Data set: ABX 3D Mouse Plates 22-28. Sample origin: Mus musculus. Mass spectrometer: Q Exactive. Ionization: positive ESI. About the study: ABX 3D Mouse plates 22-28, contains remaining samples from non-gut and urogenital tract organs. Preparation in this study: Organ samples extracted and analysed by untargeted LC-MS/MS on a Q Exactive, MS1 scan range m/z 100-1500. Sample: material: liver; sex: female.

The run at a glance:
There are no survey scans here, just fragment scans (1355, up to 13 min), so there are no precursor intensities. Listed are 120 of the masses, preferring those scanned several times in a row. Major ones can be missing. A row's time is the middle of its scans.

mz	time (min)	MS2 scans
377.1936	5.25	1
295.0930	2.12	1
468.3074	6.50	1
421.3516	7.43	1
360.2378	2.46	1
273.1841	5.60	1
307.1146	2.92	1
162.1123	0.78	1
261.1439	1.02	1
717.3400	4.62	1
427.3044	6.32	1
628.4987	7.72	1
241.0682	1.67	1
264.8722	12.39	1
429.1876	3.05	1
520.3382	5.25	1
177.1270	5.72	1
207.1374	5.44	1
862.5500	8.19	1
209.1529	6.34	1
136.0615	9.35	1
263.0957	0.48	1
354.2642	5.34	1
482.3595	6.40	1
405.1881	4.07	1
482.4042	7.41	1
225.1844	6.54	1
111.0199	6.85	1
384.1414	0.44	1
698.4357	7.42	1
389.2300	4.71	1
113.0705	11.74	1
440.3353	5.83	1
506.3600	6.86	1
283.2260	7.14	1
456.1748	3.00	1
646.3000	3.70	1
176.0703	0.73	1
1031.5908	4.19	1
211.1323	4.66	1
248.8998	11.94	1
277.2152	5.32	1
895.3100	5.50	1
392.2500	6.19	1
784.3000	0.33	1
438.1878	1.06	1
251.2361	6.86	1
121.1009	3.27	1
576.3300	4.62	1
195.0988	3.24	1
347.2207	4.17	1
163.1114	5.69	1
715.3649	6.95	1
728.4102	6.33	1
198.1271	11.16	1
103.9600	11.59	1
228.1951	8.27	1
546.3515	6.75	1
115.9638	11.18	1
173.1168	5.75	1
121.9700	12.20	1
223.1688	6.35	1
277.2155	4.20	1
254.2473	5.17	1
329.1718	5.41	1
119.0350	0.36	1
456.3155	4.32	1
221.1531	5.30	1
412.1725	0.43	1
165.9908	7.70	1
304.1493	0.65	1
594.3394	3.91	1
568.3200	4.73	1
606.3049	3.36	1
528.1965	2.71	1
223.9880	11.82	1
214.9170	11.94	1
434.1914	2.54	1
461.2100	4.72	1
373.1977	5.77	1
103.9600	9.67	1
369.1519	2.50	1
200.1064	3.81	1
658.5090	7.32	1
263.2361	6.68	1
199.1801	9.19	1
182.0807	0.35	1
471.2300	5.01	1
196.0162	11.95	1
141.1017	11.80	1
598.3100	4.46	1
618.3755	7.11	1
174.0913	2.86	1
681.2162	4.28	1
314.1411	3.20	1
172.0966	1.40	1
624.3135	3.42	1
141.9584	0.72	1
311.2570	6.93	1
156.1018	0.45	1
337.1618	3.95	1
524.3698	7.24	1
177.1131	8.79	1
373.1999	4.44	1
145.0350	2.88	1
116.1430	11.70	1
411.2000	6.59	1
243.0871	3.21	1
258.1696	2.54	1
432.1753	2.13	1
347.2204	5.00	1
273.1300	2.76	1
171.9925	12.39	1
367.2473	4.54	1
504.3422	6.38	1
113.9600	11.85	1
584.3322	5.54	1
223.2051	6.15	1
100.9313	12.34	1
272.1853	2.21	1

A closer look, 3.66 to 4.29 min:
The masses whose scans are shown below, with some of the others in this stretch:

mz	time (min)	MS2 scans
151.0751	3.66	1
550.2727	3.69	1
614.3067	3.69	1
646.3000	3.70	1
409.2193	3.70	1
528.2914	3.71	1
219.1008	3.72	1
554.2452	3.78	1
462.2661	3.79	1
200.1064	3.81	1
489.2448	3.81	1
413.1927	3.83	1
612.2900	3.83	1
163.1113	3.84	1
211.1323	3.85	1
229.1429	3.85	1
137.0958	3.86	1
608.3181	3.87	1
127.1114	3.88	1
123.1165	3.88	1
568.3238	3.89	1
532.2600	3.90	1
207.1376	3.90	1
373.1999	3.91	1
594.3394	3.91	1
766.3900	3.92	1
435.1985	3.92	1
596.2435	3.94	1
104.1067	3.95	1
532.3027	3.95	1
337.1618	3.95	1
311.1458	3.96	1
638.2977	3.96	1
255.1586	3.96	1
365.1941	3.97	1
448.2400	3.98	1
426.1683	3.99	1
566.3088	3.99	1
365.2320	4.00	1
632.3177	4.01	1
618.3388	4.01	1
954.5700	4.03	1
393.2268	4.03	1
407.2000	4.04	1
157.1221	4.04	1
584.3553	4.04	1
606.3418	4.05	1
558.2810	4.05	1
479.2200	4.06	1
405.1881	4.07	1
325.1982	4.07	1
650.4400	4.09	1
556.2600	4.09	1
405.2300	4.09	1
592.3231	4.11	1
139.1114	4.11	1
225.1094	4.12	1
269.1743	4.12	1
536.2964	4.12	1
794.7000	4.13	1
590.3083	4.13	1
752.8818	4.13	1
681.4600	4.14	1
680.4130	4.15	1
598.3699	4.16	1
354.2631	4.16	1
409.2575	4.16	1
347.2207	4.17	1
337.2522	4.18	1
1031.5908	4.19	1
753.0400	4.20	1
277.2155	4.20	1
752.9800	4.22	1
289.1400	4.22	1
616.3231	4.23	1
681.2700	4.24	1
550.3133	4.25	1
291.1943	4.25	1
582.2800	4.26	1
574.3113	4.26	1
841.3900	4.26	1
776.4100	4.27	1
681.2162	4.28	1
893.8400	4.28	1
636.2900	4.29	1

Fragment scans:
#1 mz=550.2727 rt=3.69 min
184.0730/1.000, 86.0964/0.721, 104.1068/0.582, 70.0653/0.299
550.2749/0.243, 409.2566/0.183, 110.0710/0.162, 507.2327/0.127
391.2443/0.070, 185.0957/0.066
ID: By mass alone: 110.0710 C5H8N3+, 104.1068 C5H14NO+, 86.0964 C5H12N+, 70.0653 C4H8N+. Possible markers: 110.0710 (histidine immonium), 104.1068 (choline), 70.0653 (proline immonium).

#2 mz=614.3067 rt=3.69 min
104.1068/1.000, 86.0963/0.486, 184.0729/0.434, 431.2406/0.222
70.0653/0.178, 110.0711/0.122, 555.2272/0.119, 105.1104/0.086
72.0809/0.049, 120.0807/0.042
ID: Best ion formula, uncertain: C30H49NO10P+. Likely class: Glycerophospholipids.
Assigned peaks: 70.0653 C4H8N+; 72.0809 C4H10N+; 86.0963 C5H12N+; 104.1068 C5H14NO+; 120.0807 C8H10N+; 184.0729 C5H15NO4P+

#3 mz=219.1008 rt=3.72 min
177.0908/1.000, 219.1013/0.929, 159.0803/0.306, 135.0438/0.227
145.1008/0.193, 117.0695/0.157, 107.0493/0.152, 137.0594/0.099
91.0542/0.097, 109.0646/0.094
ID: Ion formula C13H15O3+; adduct and structure open.
Assigned peaks: 91.0542 C7H7+; 107.0493 C7H7O+; 109.0646 C7H9O+; 117.0695 C9H9+; 135.0438 C8H7O2+ (loss of C5H8O); 137.0594 C8H9O2+ (loss of C5H6O); 145.1008 C11H13+ (loss of C2H2O3); 159.0803 C11H11O+ (loss of C2H4O2); 177.0908 C11H13O2+ (loss of C2H2O); 219.1013 precursor

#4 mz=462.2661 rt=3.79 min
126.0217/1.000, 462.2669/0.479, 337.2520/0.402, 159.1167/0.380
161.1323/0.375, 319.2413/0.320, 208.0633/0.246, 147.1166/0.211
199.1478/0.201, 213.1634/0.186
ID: Best ion formula, uncertain: C26H40NO4S+.
Assigned peaks: 126.0217 C2H8NO3S+; 147.1166 C11H15+; 159.1167 C12H15+; 161.1323 C12H17+; 199.1478 C15H19+; 208.0633 C7H14NO4S+; 213.1634 C16H21+; 319.2413 C24H31+; 337.2520 C24H33O+; 462.2669 precursor

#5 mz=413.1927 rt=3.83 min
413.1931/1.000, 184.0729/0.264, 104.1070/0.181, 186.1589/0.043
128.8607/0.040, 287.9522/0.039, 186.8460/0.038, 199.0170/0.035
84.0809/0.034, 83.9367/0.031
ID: By mass alone: 104.1070 C5H14NO+, 84.0809 C5H10N+. Possible markers: 104.1070 (choline).

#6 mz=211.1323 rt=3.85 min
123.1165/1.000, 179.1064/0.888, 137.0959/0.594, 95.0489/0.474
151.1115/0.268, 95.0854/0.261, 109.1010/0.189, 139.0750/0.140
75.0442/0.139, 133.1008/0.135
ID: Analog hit: Methyl jasmonate | CCC=CCC1C(=O)CCC1CC(=O)OC | [M+H]+ | delta -14.0157 | -CH2. Likely C12H18O3, observed as [M+H]+. The link is tentative.
Assigned peaks: 95.0489 C6H7O+; 95.0854 C7H11+; 109.1010 C8H13+; 123.1165 C9H15+ (loss of C3H4O3); 133.1008 C10H13+ (loss of C2H6O3); 137.0959 C9H13O+ (loss of C3H6O2); 151.1115 C10H15O+ (loss of C2H4O2); 179.1064 C11H15O2+ (loss of CH4O)

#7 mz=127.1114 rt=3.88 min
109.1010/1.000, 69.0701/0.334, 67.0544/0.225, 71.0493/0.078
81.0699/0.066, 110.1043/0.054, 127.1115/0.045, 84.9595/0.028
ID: Ion formula C8H15O+; adduct and structure open.
Assigned peaks: 67.0544 C5H7+ (loss of C3H8O); 69.0701 C5H9+ (loss of C3H6O); 71.0493 C4H7O+ (loss of C4H8); 81.0699 C6H9+ (loss of C2H6O); 109.1010 C8H13+ (loss of H2O); 127.1115 precursor

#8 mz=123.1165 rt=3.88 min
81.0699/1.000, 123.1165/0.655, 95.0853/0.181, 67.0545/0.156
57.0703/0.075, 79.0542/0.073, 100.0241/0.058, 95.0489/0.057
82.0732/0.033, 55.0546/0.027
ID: Ion formula C9H15+; adduct and structure open.
Assigned peaks: 57.0703 C4H9+ (loss of C5H6); 67.0545 C5H7+ (loss of C4H8); 79.0542 C6H7+ (loss of C3H8); 81.0699 C6H9+ (loss of C3H6); 95.0853 C7H11+ (loss of C2H4); 123.1165 precursor

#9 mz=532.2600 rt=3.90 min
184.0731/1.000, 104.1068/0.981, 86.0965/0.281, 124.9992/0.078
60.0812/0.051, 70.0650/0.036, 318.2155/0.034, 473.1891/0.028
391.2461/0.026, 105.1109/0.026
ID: By mass alone: 104.1068 C5H14NO+, 86.0965 C5H12N+, 60.0812 C3H10N+. Possible markers: 104.1068 (choline).

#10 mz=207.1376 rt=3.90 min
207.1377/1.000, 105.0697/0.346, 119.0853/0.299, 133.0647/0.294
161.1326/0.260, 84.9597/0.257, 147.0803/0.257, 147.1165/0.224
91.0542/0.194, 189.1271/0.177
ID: Ion formula C13H19O2+; adduct and structure open.
Assigned peaks: 91.0542 C7H7+; 105.0697 C8H9+; 119.0853 C9H11+ (loss of C4H8O2); 133.0647 C9H9O+ (loss of C4H10O); 147.0803 C10H11O+ (loss of C3H8O); 147.1165 C11H15+ (loss of C2H4O2); 161.1326 C12H17+ (loss of CH2O2); 189.1271 C13H17O+ (loss of H2O); 207.1377 precursor

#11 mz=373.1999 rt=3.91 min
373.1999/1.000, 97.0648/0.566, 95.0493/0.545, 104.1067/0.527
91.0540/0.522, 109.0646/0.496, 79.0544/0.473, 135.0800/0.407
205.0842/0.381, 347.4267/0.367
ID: Ion formula C22H29O5+; adduct and structure open.
Assigned peaks: 79.0544 C6H7+; 91.0540 C7H7+; 95.0493 C6H7O+; 97.0648 C6H9O+; 109.0646 C7H9O+; 135.0800 C9H11O+; 373.1999 precursor

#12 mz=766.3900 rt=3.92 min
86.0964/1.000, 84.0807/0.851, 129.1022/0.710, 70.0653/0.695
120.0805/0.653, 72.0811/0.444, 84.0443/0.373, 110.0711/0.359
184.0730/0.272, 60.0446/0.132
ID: By mass alone: 129.1022 C6H13N2O+, 120.0805 C8H10N+, 110.0711 C5H8N3+, 86.0964 C5H12N+, 84.0807 C5H10N+, 84.0443 C4H6NO+, 72.0811 C4H10N+, 70.0653 C4H8N+, 60.0446 C2H6NO+. Possible markers: 120.0805 (phenylalanine immonium), 110.0711 (histidine immonium), 84.0807 (lysine or pipecolate immonium).

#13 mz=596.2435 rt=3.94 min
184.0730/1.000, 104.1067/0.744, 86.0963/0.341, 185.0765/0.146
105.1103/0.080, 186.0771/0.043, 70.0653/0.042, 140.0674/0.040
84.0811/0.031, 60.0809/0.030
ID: By mass alone: 104.1067 C5H14NO+, 86.0963 C5H12N+. Possible markers: 104.1067 (choline).

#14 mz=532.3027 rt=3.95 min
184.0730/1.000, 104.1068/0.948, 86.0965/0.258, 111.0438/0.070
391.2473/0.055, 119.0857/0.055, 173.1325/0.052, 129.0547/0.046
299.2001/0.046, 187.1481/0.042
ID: Probably PC 18:3, C26H46NO8P, as [M+H]+.
Assigned peaks: 86.0965 C5H12N+; 104.1068 C5H14NO+; 111.0438 C6H7O2+; 119.0857 C9H11+; 129.0547 C6H9O3+; 173.1325 C13H17+; 184.0730 C5H15NO4P+; 187.1481 C14H19+; 391.2473 C23H35O5+

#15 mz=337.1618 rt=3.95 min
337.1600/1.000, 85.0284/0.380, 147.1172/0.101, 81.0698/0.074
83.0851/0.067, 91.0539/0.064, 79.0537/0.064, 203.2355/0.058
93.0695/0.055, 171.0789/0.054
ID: By mass alone: 147.1172 C11H15+, 93.0695 C7H9+, 91.0539 C7H7+, 85.0284 C4H5O2+, 83.0851 C6H11+, 81.0698 C6H9+, 79.0537 C6H7+. Possible markers: 91.0539 (benzyl or tropylium).

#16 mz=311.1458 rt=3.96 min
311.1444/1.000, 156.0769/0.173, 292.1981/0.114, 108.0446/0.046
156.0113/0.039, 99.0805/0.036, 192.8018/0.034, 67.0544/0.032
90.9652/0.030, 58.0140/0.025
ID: The ion at 156.0769 would be the monomer if this is a proton-bound dimer. By mass alone: 156.0769 C6H10N3O2+, 108.0446 C6H6NO+, 99.0805 C6H11O+, 67.0544 C5H7+.

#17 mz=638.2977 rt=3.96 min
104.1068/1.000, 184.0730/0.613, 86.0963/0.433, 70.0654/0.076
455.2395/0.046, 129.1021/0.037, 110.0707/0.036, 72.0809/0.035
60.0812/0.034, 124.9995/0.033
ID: By mass alone: 104.1068 C5H14NO+, 86.0963 C5H12N+, 70.0654 C4H8N+. Possible markers: 104.1068 (choline).

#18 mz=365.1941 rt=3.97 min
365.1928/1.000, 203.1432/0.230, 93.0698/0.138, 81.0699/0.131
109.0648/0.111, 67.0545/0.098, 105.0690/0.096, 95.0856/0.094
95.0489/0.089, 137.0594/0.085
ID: By mass alone: 109.0648 C7H9O+, 95.0856 C7H11+, 95.0489 C6H7O+, 93.0698 C7H9+, 81.0699 C6H9+, 67.0545 C5H7+. Tentative formulas, best first: C20H29O6+, score 0.32.

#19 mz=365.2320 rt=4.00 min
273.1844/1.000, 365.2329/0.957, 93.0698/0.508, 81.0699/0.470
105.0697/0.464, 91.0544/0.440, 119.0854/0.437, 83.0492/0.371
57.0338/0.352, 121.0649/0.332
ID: Likely formula C21H32O5 ([M+H]+, ion C21H33O5+).
Assigned peaks: 57.0338 C3H5O+; 81.0699 C6H9+; 83.0492 C5H7O+; 91.0544 C7H7+; 93.0698 C7H9+; 105.0697 C8H9+; 119.0854 C9H11+; 121.0649 C8H9O+; 273.1844 C18H25O2+ (loss of C3H8O3); 365.2329 precursor

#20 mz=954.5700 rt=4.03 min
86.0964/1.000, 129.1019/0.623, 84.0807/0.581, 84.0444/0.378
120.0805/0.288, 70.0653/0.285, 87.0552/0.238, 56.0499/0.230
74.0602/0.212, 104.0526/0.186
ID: By mass alone: 129.1019 C6H13N2O+, 120.0805 C8H10N+, 87.0552 C3H7N2O+, 86.0964 C5H12N+, 84.0807 C5H10N+, 84.0444 C4H6NO+, 74.0602 C3H8NO+, 70.0653 C4H8N+, 56.0499 C3H6N+. Possible markers: 120.0805 (phenylalanine immonium), 86.0964 (leucine or isoleucine immonium), 84.0807 (lysine or pipecolate immonium).

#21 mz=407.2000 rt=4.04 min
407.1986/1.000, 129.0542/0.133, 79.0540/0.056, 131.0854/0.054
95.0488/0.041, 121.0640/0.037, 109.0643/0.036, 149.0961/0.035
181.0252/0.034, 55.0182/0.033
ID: By mass alone: 149.0961 C10H13O+, 131.0854 C10H11+, 129.0542 C6H9O3+, 109.0643 C7H9O+, 95.0488 C6H7O+, 79.0540 C6H7+, 55.0182 C3H3O+.

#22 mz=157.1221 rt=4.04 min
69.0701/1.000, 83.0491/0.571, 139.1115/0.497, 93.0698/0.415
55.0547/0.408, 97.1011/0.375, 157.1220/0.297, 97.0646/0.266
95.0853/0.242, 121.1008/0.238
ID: Likely formula C9H16O2 ([M+H]+, ion C9H17O2+).
Ranked candidates for C9H16O2 [M+H]+: Delta-nonalactone, CCCCC1CCCC(=O)O1 0.10; not listed 0.90
Assigned peaks: 55.0547 C4H7+; 69.0701 C5H9+ (loss of C4H8O2); 83.0491 C5H7O+ (loss of C4H10O); 93.0698 C7H9+; 95.0853 C7H11+ (loss of C2H6O2); 97.0646 C6H9O+ (loss of C3H8O); 97.1011 C7H13+ (loss of C2H4O2); 121.1008 C9H13+ (loss of 2 H2O); 139.1115 C9H15O+ (loss of H2O); 157.1220 precursor

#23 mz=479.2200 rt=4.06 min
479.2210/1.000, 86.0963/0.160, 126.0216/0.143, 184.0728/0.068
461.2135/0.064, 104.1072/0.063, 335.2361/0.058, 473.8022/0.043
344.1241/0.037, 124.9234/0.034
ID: By mass alone: 104.1072 C5H14NO+, 86.0963 C5H12N+. Possible markers: 104.1072 (choline). Tentative formulas, best first: C24H35N2O6S+, score 0.10.

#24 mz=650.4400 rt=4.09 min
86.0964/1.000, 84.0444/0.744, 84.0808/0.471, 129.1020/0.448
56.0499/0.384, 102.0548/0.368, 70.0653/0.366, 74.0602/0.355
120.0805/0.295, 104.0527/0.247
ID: By mass alone: 129.1020 C6H13N2O+, 120.0805 C8H10N+, 102.0548 C4H8NO2+, 86.0964 C5H12N+, 84.0808 C5H10N+, 84.0444 C4H6NO+, 74.0602 C3H8NO+, 70.0653 C4H8N+, 56.0499 C3H6N+. Possible markers: 120.0805 (phenylalanine immonium), 84.0808 (lysine or pipecolate immonium), 84.0444 (glutamate or glutamine fragment).

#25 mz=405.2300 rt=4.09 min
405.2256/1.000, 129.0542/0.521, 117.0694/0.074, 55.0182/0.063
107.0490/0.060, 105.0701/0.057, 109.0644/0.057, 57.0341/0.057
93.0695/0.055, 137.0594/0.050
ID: By mass alone: 129.0542 C6H9O3+, 117.0694 C9H9+, 109.0644 C7H9O+, 107.0490 C7H7O+, 105.0701 C8H9+, 93.0695 C7H9+, 55.0182 C3H3O+.

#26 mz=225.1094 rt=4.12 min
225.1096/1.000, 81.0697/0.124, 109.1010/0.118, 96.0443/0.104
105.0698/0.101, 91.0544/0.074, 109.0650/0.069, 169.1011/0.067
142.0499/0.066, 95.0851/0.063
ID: Ion formula C10H18NaO4+; adduct and structure open. Another ion of the same compound would help confirm this.
Assigned peaks: 81.0697 C6H9+; 91.0544 C7H7+; 95.0851 C7H11+; 105.0698 C8H9+; 109.0650 C7H9O+; 109.1010 C8H13+; 225.1096 precursor

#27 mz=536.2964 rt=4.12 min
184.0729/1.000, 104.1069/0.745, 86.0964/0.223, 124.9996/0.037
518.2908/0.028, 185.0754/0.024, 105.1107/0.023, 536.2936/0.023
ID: Tentative formulas, best first: C25H47NO9P+, score 0.51. Top candidate: [M+H]+ of C25H46NO9P. Under C25H47NO9P+: peaks explained: 184.0729 C5H15NO4P+, 104.1069 C5H14NO+, 86.0964 C5H12N+.

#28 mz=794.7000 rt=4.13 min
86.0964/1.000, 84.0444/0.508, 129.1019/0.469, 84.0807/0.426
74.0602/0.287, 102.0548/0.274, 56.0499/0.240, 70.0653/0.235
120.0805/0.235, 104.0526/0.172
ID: By mass alone: 129.1019 C6H13N2O+, 120.0805 C8H10N+, 102.0548 C4H8NO2+, 86.0964 C5H12N+, 84.0807 C5H10N+, 84.0444 C4H6NO+, 74.0602 C3H8NO+, 70.0653 C4H8N+, 56.0499 C3H6N+. Possible markers: 120.0805 (phenylalanine immonium), 86.0964 (leucine or isoleucine immonium), 84.0807 (lysine or pipecolate immonium).

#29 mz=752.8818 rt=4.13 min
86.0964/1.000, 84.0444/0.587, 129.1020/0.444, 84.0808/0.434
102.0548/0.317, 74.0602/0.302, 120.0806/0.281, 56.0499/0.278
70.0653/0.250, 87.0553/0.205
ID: By mass alone: 129.1020 C6H13N2O+, 120.0806 C8H10N+, 102.0548 C4H8NO2+, 87.0553 C3H7N2O+, 86.0964 C5H12N+, 84.0808 C5H10N+, 84.0444 C4H6NO+, 74.0602 C3H8NO+, 70.0653 C4H8N+, 56.0499 C3H6N+. Possible markers: 120.0806 (phenylalanine immonium), 86.0964 (leucine or isoleucine immonium), 84.0808 (lysine or pipecolate immonium).

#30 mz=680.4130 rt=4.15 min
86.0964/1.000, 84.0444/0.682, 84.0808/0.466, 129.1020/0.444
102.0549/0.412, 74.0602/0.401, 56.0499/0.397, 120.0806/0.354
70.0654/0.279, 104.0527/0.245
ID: By mass alone: 129.1020 C6H13N2O+, 120.0806 C8H10N+, 102.0549 C4H8NO2+, 86.0964 C5H12N+, 84.0808 C5H10N+, 84.0444 C4H6NO+, 74.0602 C3H8NO+, 70.0654 C4H8N+, 56.0499 C3H6N+. Possible markers: 120.0806 (phenylalanine immonium), 84.0808 (lysine or pipecolate immonium), 84.0444 (glutamate or glutamine fragment).

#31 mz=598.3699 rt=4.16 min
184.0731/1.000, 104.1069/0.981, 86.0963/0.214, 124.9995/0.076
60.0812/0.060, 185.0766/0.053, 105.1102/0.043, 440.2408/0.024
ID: Likely formula C28H56NO10P ([M+H]+, ion C28H57NO10P+). Likely class: Glycerophospholipids.
Assigned peaks: 60.0812 C3H10N+; 86.0963 C5H12N+; 104.1069 C5H14NO+; 124.9995 C2H6O4P+; 184.0731 C5H15NO4P+

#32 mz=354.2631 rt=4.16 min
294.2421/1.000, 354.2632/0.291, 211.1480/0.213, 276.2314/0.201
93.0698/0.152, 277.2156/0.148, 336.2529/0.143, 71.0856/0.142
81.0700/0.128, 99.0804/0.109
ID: Ion formula C20H36NO4+; adduct and structure open.
Assigned peaks: 71.0856 C5H11+; 81.0700 C6H9+; 93.0698 C7H9+; 99.0804 C6H11O+; 276.2314 C18H30NO+ (loss of C2H6O3); 277.2156 C18H29O2+ (loss of C2H7NO2); 294.2421 C18H32NO2+ (loss of C2H4O2); 336.2529 C20H34NO3+ (loss of H2O); 354.2632 precursor

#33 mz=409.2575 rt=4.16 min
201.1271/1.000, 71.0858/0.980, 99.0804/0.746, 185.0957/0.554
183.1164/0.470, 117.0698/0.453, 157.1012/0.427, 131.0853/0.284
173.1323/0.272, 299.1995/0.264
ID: Ion formula C23H37O6+; adduct and structure open. Likely class: Fatty Acyls.
Assigned peaks: 71.0858 C5H11+; 99.0804 C6H11O+; 117.0698 C9H9+; 131.0853 C10H11+; 157.1012 C12H13+; 173.1323 C13H17+; 183.1164 C14H15+; 185.0957 C13H13O+; 201.1271 C14H17O+; 299.1995 C20H27O2+

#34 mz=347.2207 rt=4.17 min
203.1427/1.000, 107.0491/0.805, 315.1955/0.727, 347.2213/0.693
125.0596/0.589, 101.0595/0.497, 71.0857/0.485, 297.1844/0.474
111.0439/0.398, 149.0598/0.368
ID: Ion formula C21H31O4+; adduct and structure open.
Assigned peaks: 71.0857 C5H11+; 101.0595 C5H9O2+; 107.0491 C7H7O+; 111.0439 C6H7O2+; 125.0596 C7H9O2+; 149.0598 C9H9O2+; 203.1427 C14H19O+; 297.1844 C20H25O2+; 315.1955 C20H27O3+ (loss of CH4O); 347.2213 precursor

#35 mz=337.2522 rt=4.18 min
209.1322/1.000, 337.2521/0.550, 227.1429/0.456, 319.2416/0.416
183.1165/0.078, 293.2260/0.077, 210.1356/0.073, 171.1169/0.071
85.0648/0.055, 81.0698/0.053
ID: Best ion formula, uncertain: C24H33O+.
Assigned peaks: 81.0698 C6H9+; 85.0648 C5H9O+; 171.1169 C13H15+; 183.1165 C14H15+; 209.1322 C16H17+; 227.1429 C16H19O+; 293.2260 C22H29+ (loss of C2H4O); 319.2416 C24H31+ (loss of H2O); 337.2521 precursor

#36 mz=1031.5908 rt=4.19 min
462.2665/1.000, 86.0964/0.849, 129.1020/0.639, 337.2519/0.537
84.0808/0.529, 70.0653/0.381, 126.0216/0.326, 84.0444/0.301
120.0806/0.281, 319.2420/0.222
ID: Ion formula C52H91N2O14S2+; adduct and structure open. Likely class: Steroids and steroid derivatives.
Assigned peaks: 70.0653 C4H8N+; 84.0444 C4H6NO+; 84.0808 C5H10N+; 86.0964 C5H12N+; 120.0806 C8H10N+; 126.0216 C2H8NO3S+; 129.1020 C6H13N2O+; 462.2665 C26H40NO4S+

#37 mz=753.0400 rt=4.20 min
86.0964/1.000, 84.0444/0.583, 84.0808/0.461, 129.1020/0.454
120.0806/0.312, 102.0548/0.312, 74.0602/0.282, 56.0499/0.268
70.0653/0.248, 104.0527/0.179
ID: By mass alone: 129.1020 C6H13N2O+, 120.0806 C8H10N+, 102.0548 C4H8NO2+, 86.0964 C5H12N+, 84.0808 C5H10N+, 84.0444 C4H6NO+, 74.0602 C3H8NO+, 70.0653 C4H8N+, 56.0499 C3H6N+. Possible markers: 120.0806 (phenylalanine immonium), 84.0808 (lysine or pipecolate immonium), 84.0444 (glutamate or glutamine fragment).

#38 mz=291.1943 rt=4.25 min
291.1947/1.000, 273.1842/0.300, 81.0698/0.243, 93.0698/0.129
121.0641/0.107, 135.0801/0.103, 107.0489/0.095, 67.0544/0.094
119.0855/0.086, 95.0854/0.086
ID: Ion formula C18H27O3+; adduct and structure open.
Assigned peaks: 67.0544 C5H7+; 81.0698 C6H9+; 93.0698 C7H9+; 95.0854 C7H11+; 107.0489 C7H7O+; 119.0855 C9H11+; 121.0641 C8H9O+; 135.0801 C9H11O+; 273.1842 C18H25O2+ (loss of H2O); 291.1947 precursor

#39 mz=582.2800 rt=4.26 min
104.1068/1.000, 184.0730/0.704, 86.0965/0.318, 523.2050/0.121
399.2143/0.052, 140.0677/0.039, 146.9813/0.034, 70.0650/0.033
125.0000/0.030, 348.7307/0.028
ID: By mass alone: 104.1068 C5H14NO+, 86.0965 C5H12N+. Possible markers: 104.1068 (choline).

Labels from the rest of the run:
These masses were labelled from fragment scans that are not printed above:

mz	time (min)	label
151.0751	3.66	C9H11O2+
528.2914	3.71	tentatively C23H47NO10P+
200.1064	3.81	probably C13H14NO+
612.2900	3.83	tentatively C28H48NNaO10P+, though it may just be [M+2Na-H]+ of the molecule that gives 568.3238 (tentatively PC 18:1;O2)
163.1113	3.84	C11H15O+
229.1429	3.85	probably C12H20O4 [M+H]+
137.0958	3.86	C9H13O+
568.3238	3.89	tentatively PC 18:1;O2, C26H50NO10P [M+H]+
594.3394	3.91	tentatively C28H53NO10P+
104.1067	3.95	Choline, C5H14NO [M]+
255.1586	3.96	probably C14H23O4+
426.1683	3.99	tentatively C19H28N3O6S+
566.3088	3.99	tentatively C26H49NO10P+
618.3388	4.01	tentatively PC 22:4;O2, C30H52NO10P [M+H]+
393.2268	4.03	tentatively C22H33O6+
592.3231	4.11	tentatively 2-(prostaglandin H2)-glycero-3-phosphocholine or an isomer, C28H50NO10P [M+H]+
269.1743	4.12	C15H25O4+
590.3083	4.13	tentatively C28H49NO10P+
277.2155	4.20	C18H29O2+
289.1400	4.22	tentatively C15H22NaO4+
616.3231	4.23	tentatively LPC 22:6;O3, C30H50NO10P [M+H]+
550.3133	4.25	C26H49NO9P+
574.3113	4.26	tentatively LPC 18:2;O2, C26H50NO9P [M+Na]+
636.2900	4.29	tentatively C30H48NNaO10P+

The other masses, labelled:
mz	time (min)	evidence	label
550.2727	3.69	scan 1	unknown
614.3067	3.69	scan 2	tentatively C30H49NO10P+
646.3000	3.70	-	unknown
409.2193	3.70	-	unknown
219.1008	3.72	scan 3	C13H15O3+
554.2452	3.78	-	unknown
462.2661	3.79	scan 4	tentatively C26H40NO4S+
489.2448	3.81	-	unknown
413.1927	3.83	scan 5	unknown
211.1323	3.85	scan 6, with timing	probably [M+H-H2O]+ of the molecule that gives 229.1429 (C12H20O4)
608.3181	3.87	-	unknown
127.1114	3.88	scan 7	C8H15O+
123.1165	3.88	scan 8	C9H15+
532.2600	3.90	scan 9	unknown
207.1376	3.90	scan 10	C13H19O2+
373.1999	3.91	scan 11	C22H29O5+
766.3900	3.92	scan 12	unknown
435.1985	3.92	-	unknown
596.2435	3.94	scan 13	unknown
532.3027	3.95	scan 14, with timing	likely PC 18:3, C26H46NO8P [M+H]+, though it may just be [M+H-2H2O]+ of the molecule that gives 568.3238 (tentatively PC 18:1;O2)
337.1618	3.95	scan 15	unknown
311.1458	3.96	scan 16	unknown
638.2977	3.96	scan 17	unknown
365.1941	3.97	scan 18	unknown
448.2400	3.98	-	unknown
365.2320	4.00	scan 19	probably C21H32O5 [M+H]+
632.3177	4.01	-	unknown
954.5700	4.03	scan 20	unknown
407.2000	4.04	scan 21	unknown
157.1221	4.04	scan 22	probably C9H16O2 [M+H]+
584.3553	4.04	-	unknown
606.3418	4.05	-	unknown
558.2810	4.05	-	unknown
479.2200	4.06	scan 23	unknown
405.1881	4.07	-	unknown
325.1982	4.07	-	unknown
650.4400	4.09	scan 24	unknown
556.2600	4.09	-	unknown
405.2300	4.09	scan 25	unknown
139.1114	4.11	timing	probably [M+H-H2O]+ of the molecule that gives 157.1221 (C9H16O2)
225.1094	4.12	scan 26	probably C10H18NaO4+
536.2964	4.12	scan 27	unknown
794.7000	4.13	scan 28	unknown
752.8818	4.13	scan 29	unknown
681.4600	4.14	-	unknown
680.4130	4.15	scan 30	unknown
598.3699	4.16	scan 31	probably C28H56NO10P [M+H]+
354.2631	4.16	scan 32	C20H36NO4+
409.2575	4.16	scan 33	C23H37O6+
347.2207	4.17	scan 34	C21H31O4+
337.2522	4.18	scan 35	tentatively C24H33O+
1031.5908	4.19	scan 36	C52H91N2O14S2+
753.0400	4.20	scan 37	unknown
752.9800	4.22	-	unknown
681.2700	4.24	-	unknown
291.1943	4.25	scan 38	C18H27O3+
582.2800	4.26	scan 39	unknown
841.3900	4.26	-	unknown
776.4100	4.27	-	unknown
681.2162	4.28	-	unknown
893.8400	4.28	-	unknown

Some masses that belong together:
- At 3.85 min, 2 masses probably come from one molecule, C12H20O4: 229.1429 [M+H]+ and 211.1323 [M+H-H2O]+.
- At 4.04 min, 2 masses probably come from one molecule, C9H16O2: 157.1221 [M+H]+ and 139.1114 [M+H-H2O]+.